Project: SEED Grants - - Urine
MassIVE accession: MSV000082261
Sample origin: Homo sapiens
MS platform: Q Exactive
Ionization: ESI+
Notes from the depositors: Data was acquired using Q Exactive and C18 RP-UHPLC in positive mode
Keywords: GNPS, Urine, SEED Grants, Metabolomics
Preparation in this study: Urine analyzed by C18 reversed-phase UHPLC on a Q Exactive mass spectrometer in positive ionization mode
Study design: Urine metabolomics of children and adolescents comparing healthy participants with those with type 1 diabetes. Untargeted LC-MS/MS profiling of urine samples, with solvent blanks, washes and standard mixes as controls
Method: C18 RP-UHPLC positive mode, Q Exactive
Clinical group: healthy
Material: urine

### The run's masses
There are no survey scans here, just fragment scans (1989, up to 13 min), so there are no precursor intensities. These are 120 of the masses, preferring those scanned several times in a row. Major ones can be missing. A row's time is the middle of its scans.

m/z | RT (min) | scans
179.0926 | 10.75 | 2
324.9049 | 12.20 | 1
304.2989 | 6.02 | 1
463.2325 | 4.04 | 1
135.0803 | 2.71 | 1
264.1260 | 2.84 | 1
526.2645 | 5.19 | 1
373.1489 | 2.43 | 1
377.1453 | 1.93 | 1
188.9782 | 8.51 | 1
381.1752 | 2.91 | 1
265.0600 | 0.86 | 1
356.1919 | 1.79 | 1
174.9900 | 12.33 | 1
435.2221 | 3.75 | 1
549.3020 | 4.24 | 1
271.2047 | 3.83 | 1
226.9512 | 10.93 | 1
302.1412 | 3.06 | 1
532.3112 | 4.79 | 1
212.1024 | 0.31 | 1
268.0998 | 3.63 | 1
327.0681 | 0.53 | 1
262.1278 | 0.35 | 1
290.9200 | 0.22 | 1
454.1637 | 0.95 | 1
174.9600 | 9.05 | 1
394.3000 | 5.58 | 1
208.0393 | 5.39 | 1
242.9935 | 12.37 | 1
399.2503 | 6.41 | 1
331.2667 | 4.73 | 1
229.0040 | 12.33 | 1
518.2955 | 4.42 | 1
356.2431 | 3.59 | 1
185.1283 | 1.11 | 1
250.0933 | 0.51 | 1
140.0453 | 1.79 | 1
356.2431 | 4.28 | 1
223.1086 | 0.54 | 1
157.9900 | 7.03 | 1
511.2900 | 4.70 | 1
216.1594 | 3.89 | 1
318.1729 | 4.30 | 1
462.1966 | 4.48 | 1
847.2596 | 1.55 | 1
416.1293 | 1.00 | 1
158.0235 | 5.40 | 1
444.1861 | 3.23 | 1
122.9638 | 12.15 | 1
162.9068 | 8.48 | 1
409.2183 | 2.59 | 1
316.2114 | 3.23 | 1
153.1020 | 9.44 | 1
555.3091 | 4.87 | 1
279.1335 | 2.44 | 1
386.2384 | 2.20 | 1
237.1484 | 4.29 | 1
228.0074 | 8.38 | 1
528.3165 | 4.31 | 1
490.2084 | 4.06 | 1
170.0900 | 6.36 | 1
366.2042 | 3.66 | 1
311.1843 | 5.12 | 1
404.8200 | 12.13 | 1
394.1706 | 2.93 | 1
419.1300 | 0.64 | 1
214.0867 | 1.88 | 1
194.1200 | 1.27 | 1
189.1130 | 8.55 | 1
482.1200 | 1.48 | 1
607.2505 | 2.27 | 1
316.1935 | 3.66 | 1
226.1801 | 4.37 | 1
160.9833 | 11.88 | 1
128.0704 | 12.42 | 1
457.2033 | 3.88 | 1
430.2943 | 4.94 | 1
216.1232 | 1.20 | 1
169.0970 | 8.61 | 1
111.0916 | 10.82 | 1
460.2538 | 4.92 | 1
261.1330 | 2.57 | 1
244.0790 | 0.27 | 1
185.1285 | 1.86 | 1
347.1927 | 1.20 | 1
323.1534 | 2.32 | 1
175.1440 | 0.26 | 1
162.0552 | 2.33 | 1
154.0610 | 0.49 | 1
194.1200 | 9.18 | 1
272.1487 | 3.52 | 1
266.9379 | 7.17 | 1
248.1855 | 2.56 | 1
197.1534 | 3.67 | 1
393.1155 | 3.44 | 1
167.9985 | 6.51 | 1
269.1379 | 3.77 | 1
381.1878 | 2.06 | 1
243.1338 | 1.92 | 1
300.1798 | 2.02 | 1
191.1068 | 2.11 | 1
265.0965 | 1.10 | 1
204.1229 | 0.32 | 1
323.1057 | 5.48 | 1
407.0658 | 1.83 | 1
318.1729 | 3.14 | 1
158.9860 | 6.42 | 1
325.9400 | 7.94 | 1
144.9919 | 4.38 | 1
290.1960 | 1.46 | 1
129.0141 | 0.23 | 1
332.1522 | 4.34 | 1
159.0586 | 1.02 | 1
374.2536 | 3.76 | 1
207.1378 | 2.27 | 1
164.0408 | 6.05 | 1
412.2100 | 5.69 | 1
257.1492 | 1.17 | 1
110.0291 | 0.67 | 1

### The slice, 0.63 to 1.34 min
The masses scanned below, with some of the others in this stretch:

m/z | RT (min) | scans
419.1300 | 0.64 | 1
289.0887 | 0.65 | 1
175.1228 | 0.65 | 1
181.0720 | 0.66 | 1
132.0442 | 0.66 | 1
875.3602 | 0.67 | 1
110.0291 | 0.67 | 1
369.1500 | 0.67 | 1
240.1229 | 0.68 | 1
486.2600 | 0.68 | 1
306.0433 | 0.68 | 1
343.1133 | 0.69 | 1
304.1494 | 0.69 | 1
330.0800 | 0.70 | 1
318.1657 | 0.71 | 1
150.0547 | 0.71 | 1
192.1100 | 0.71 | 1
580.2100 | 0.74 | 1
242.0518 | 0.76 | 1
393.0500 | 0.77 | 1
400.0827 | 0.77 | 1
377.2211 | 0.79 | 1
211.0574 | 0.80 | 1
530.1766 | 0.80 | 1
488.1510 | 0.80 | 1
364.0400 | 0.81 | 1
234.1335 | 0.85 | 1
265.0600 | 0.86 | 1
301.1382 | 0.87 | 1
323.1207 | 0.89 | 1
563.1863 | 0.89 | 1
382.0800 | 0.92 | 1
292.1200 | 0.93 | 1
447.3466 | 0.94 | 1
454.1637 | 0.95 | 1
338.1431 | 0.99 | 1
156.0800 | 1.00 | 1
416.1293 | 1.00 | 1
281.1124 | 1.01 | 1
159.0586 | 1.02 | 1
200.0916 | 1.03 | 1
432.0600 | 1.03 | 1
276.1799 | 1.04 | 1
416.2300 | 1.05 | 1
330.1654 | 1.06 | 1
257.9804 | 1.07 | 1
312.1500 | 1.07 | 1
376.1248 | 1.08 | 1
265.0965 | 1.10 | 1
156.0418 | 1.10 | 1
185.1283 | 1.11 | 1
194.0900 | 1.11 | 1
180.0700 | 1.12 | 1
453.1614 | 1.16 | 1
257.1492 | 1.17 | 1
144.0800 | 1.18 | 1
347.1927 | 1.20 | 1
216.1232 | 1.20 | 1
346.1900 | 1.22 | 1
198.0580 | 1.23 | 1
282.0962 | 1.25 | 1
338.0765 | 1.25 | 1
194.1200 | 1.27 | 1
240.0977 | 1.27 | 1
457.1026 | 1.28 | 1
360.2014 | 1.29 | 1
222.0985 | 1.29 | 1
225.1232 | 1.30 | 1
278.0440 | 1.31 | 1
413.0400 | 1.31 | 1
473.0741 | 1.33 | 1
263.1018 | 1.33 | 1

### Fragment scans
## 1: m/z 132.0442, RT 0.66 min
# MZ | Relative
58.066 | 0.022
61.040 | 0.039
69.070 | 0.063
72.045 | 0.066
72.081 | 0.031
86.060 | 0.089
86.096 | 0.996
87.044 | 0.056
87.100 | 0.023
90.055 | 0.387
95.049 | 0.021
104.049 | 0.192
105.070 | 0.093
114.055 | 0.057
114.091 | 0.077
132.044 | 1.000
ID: Composition C8H6NO+; not identified further. Another ion of the same compound would help confirm this.

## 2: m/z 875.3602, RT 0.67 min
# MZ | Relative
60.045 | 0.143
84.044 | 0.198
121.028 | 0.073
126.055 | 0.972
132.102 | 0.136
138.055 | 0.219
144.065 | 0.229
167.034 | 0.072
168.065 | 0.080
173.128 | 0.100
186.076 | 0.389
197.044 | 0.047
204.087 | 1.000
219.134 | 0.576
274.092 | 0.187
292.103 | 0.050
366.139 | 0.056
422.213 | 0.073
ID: Fragments: 219.134 C9H19N2O4+, 204.087 C8H14NO5+, 186.076 C8H12NO4+, 144.065 C6H10NO3+, 138.055 C7H8NO2+, 126.055 C6H8NO2+. Ion formula probably C34H59N4O22+.

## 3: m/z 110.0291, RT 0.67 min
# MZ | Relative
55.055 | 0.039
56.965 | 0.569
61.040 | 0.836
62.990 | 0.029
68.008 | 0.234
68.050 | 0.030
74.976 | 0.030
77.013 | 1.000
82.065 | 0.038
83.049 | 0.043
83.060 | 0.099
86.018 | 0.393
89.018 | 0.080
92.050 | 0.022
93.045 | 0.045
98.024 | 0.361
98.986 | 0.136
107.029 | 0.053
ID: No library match. No formula scored well.

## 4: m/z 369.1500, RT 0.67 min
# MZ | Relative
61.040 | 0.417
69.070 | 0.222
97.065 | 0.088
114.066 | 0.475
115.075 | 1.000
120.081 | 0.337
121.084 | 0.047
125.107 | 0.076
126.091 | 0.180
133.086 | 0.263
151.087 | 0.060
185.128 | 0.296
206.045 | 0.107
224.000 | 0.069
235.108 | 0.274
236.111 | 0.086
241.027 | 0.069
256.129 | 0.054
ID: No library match. No formula scored well. Small ions: 133.086 C6H13O3+, 120.081 C8H10N+, 115.075 C6H11O2+, 114.066 C4H8N3O+, 69.070 C5H9+.

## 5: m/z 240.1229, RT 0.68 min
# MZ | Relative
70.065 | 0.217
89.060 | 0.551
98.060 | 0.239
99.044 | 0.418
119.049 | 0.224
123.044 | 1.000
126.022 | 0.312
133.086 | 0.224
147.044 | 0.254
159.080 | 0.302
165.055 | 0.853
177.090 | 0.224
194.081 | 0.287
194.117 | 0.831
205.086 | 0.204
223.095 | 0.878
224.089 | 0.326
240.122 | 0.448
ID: Assigned ions: 165.055 C9H9O3+, 123.044 C7H7O2+. Likely formula C12H17NO4 ([M+H]+, ion C12H18NO4+). Class: Carboxylic acids and derivatives.

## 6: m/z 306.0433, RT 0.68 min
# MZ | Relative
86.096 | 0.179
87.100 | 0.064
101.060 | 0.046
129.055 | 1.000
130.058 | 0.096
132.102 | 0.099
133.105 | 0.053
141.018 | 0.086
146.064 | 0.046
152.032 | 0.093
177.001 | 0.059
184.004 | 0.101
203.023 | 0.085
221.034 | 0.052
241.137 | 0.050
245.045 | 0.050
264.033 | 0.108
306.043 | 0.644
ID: Likely formula C9H17NO5S2 ([M+Na]+, ion C9H17NNaO5S2+). Class: Carboxylic acids and derivatives. Another ion of the same compound would help confirm this.

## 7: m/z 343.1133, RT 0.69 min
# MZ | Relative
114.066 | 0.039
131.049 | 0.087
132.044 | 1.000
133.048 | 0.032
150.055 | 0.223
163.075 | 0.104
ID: Likely formula C14H15NO8 ([M+NH4]+, ion C14H19N2O8+). Class: Organooxygen compounds.
Candidates for C14H15NO8 [M+NH4]+, with the chance of each: O=C1Nc2ccccc2C1OC1OC(C(=O)O)C(O)C(O)C1O (in silico) (15%); something else (85%)

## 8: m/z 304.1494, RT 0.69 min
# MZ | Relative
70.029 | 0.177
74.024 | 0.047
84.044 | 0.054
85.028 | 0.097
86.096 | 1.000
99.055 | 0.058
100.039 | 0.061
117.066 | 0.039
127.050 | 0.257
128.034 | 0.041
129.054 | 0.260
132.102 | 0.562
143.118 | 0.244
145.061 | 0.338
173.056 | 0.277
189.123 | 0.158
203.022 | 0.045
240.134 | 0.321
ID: Likely formula C12H21N3O6 ([M+H]+, ion C12H22N3O6+). Class: Polypeptides.
Candidates for C12H21N3O6 [M+H]+, with the chance of each: Asp-Gly-Leu, CC(C)CC(NC(=O)CNC(=O)C(N)CC(=O)O)C(=O)O (16%); Asp-Gly-Ile, CCC(C)C(NC(=O)CNC(=O)C(N)CC(=O)O)C(=O)O (9%); something else (75%)

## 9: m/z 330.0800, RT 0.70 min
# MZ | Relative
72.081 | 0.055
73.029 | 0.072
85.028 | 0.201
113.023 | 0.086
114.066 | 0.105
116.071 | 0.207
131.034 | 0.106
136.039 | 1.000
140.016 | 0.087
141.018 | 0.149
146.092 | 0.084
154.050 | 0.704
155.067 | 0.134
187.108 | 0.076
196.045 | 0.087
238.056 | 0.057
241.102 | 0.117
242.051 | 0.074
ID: Fragments: 154.050 C7H8NO3+, 141.018 C6H5O4+, 136.039 C7H6NO2+, 131.034 C5H7O4+, 116.071 C5H10NO2+, 85.028 C4H5O2+. Likely formula C13H15NO9 ([M+H]+, ion C13H16NO9+). Class: Organooxygen compounds.

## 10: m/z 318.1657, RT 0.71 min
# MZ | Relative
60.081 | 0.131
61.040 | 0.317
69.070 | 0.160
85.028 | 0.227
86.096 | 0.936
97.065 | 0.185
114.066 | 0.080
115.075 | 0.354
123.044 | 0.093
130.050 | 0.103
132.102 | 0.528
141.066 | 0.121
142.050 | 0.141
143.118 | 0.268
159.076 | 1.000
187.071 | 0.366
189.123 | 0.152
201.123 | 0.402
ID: Assigned product ions: 201.123 C9H17N2O3+, 187.071 C7H11N2O4+, 159.076 C6H11N2O3+, 132.102 C6H14NO2+, 115.075 C6H11O2+, 86.096 C5H12N+. Likely formula C13H23N3O6 ([M+H]+, ion C13H24N3O6+).

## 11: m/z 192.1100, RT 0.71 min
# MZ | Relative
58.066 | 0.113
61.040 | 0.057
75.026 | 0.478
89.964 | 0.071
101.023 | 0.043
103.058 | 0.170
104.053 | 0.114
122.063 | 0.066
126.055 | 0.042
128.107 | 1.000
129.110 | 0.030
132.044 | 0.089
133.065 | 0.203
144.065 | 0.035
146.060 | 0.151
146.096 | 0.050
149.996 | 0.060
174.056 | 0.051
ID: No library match. No formula scored well. Small ions: 128.107 C7H14NO+, 58.066 C3H8N+.

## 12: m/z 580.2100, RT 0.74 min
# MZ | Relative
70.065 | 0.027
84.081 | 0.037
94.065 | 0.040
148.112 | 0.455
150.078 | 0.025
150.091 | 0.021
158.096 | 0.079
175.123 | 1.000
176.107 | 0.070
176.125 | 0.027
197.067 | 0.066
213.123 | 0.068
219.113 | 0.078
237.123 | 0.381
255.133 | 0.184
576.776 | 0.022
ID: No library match. No formula scored well. Small ions: 158.096 C11H12N+, 148.112 C10H14N+.

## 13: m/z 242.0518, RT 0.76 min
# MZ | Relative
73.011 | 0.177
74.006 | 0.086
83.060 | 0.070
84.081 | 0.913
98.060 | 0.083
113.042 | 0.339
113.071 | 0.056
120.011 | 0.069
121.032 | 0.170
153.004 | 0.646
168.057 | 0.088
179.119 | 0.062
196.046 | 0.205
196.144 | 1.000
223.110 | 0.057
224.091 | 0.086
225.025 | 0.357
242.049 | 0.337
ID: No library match. No formula scored well. Mass differences fit NH3 to 225.025, CH2O2 to 196.046. Small ions: 83.060 C4H7N2+.

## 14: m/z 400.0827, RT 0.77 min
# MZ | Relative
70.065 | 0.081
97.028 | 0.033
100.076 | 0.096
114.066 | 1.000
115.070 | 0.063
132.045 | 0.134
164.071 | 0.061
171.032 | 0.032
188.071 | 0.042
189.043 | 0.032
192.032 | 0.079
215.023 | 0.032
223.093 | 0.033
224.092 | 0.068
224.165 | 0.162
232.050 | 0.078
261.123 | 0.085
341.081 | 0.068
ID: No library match. No formula scored well. Small ions: 114.066 C4H8N3O+, 100.076 C5H10NO+, 70.065 C4H8N+.

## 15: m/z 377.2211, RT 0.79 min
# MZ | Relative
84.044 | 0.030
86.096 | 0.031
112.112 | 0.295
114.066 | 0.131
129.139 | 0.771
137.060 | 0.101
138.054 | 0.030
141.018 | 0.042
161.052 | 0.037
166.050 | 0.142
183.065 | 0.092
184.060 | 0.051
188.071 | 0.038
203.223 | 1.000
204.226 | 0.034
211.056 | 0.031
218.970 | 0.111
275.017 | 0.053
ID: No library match. Tentative formulas, best first: C16H33N4O4S+ 0.37. Small ions: 129.139 C7H17N2+, 114.066 C4H8N3O+, 112.112 C7H14N+.

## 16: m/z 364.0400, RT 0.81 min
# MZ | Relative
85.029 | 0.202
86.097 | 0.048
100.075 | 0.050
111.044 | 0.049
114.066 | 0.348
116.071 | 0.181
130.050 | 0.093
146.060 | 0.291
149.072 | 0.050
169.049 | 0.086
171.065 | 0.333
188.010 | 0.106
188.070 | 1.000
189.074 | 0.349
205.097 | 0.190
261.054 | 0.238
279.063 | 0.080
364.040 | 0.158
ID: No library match. Tentative formulas, best first: C15H11FN3O5S+ 0.82. If right, neutral C15H10FN3O5S, [M+H]+. Assuming C15H11FN3O5S+: assigned ions: 188.070 C11H10NO2+, 146.060 C9H8NO+.

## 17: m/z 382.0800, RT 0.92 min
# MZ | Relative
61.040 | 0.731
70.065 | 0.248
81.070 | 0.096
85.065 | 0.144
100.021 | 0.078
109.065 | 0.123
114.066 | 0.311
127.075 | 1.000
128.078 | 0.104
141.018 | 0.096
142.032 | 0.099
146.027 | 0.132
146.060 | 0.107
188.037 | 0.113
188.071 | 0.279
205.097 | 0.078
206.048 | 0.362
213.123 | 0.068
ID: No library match. No formula scored well. Mass differences fit C6H8O6 to 206.048. Small ions: 127.075 C7H11O2+, 114.066 C4H8N3O+, 109.065 C7H9O+, 85.065 C5H9O+, 70.065 C4H8N+.

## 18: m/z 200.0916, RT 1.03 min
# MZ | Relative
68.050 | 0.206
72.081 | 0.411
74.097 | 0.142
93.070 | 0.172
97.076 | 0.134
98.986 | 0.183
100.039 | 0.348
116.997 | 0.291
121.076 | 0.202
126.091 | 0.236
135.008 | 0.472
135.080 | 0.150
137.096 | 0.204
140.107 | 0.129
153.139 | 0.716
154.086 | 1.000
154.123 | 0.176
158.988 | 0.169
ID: Peaks explained: 154.086 C8H12NO2+, 126.091 C7H12NO+, 100.039 C4H6NO2+, 72.081 C4H10N+. Composition C9H14NO4+; not identified further.

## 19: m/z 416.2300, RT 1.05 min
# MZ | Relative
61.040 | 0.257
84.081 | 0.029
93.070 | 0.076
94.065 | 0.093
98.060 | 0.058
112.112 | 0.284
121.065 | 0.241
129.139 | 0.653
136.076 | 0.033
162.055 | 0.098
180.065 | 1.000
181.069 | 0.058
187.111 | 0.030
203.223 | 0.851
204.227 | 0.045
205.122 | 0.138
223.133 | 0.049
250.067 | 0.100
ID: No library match. No formula scored well. Small ions: 129.139 C7H17N2+, 121.065 C8H9O+, 112.112 C7H14N+, 94.065 C6H8N+, 93.070 C7H9+.

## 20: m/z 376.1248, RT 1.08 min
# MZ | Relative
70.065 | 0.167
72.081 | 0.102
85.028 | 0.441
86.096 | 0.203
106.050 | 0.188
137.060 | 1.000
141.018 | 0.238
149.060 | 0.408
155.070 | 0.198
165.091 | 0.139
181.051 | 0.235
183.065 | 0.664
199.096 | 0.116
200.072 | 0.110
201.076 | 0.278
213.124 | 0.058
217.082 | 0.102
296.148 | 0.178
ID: Ion formula probably C15H22NO10+.

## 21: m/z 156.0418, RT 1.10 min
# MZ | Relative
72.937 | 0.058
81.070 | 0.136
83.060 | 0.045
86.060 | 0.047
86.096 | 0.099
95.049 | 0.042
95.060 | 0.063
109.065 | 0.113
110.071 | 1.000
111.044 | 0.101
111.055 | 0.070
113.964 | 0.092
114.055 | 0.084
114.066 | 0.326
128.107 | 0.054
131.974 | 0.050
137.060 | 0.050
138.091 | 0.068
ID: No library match. No formula scored well. Small ions: 111.044 C6H7O2+.

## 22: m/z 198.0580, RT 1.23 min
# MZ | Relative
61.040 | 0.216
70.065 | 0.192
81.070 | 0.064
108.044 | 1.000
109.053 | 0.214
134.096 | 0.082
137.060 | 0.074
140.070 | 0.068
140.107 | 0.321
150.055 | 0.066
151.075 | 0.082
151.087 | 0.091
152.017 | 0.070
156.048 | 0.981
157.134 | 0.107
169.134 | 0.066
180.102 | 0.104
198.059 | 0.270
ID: Ion formula probably C9H12NO2S+. This scan alone may not settle the call.

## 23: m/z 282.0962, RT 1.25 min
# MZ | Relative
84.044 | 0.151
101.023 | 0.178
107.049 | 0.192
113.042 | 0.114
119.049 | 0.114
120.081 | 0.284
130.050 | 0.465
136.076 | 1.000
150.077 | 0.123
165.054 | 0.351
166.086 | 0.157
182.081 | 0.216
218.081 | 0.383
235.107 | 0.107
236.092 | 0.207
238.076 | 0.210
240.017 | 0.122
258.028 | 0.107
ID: Fragments: 136.076 C8H10NO+, 130.050 C5H8NO3+. Likely O=C(O)CCC(=O)NC(Cc1ccc(O)cc1)C(=O)O (C13H15NO6, [M+H]+). Class: Carboxylic acids and derivatives.
Candidates for C13H15NO6 [M+H]+, with the chance of each: O=C(O)CCC(=O)NC(Cc1ccc(O)cc1)C(=O)O (72%); something else (28%)

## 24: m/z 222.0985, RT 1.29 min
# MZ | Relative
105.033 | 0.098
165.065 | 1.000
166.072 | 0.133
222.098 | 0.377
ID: [M+H]+ of C9H11N5O2; best candidate, uncertain: Isosepiapterin, CCC(=O)C1=Nc2c([nH]c(N)nc2=O)NC1. Class: Pteridines and derivatives.
Candidates, with the chance of each: Isosepiapterin, CCC(=O)C1=Nc2c([nH]c(N)nc2=O)NC1 as [M+H]+ (64%); Dihydrobiopterin, CC(O)C(O)C1=Nc2c([nH]c(N)nc2=O)NC1 as [M+H-H2O]+ (8%); something else (28%)

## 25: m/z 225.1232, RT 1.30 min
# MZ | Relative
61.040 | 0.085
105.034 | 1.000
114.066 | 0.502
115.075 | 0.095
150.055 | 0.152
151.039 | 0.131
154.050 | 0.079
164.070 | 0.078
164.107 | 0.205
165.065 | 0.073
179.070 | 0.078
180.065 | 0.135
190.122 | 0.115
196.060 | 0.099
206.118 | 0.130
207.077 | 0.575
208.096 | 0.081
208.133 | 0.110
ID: Fragments: 164.107 C10H14NO+, 150.055 C8H8NO2+, 105.034 C7H5O+. Likely formula C11H16N2O3 ([M+H]+, ion C11H17N2O3+).

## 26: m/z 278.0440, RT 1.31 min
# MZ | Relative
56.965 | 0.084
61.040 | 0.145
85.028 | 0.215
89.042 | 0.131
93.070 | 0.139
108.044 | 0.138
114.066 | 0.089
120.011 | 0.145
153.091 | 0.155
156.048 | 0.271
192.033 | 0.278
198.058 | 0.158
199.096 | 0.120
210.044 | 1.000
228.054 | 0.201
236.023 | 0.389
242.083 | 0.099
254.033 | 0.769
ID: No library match. No formula scored well. Small ions: 114.066 C4H8N3O+, 108.044 C6H6NO+, 93.070 C7H9+, 85.028 C4H5O2+.

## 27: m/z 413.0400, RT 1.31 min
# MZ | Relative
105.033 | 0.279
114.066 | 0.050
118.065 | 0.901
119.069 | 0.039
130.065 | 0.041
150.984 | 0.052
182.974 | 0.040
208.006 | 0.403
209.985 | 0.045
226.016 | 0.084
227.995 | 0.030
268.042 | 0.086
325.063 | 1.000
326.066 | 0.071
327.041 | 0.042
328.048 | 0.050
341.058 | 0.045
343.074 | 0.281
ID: Probably not a sample metabolite as such: iron adduct ion, FeC18H17N2O6+.

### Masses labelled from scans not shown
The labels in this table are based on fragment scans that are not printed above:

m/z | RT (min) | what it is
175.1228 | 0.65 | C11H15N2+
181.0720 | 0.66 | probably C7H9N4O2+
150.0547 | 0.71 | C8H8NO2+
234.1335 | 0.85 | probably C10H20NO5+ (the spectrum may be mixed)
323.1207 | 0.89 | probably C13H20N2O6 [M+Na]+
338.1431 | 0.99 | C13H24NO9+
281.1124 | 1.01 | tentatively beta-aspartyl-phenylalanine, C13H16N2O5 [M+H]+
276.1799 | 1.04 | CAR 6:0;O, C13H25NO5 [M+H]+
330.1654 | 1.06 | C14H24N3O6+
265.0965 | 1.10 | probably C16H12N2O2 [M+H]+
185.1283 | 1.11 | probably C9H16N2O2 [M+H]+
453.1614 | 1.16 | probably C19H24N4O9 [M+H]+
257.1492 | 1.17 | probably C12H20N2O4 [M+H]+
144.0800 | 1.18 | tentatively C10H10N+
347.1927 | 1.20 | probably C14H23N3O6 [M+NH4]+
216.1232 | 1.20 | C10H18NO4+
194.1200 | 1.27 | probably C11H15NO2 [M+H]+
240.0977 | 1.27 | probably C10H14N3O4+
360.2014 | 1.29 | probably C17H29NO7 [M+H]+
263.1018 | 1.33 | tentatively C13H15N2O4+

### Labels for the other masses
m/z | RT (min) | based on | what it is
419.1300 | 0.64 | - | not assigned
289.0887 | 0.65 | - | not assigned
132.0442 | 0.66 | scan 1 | probably C8H6NO+
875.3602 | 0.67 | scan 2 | tentatively C34H59N4O22+
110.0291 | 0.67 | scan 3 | not assigned
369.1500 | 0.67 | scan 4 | not assigned
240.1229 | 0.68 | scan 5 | probably C12H17NO4 [M+H]+
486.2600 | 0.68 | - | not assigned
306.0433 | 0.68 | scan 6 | probably C9H17NO5S2 [M+Na]+
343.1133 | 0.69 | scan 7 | probably C14H15NO8 [M+NH4]+
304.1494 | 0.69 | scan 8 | probably C12H21N3O6 [M+H]+
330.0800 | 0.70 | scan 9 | probably C13H15NO9 [M+H]+
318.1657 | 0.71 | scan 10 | probably C13H23N3O6 [M+H]+
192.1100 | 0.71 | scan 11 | not assigned
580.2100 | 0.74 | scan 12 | not assigned
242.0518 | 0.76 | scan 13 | not assigned
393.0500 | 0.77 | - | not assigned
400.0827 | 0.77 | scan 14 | not assigned
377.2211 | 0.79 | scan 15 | not assigned
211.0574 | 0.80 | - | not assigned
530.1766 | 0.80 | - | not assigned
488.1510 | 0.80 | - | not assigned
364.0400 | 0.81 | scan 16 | not assigned
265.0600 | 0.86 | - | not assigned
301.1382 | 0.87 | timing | probably [M+H]+ of the molecule that gives 323.1207 (C13H20N2O6)
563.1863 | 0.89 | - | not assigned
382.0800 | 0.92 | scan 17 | not assigned
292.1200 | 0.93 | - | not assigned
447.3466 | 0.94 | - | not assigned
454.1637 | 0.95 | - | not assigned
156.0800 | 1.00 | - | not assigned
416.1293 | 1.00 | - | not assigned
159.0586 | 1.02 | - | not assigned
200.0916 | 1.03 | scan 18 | probably C9H14NO4+
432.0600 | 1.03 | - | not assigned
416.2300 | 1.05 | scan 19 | not assigned
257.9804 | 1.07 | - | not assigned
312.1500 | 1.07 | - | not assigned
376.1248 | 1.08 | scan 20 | tentatively C15H22NO10+
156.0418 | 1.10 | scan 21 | not assigned
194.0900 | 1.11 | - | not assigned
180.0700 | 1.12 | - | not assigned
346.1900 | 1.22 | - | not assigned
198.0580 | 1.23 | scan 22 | tentatively C9H12NO2S+
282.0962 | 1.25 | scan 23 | likely O=C(O)CCC(=O)NC(Cc1ccc(O)cc1)C(=O)O, C13H15NO6 [M+H]+
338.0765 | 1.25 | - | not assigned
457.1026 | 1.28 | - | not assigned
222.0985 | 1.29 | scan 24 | tentatively Isosepiapterin, C9H11N5O2 [M+H]+
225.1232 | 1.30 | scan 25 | probably C11H16N2O3 [M+H]+
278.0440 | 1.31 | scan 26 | not assigned
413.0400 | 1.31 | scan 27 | probably an iron adduct ion
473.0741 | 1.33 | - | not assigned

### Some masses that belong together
- At 0.89 min, 2 masses probably come from one molecule, C13H20N2O6: 323.1207 [M+Na]+ and 301.1382 [M+H]+.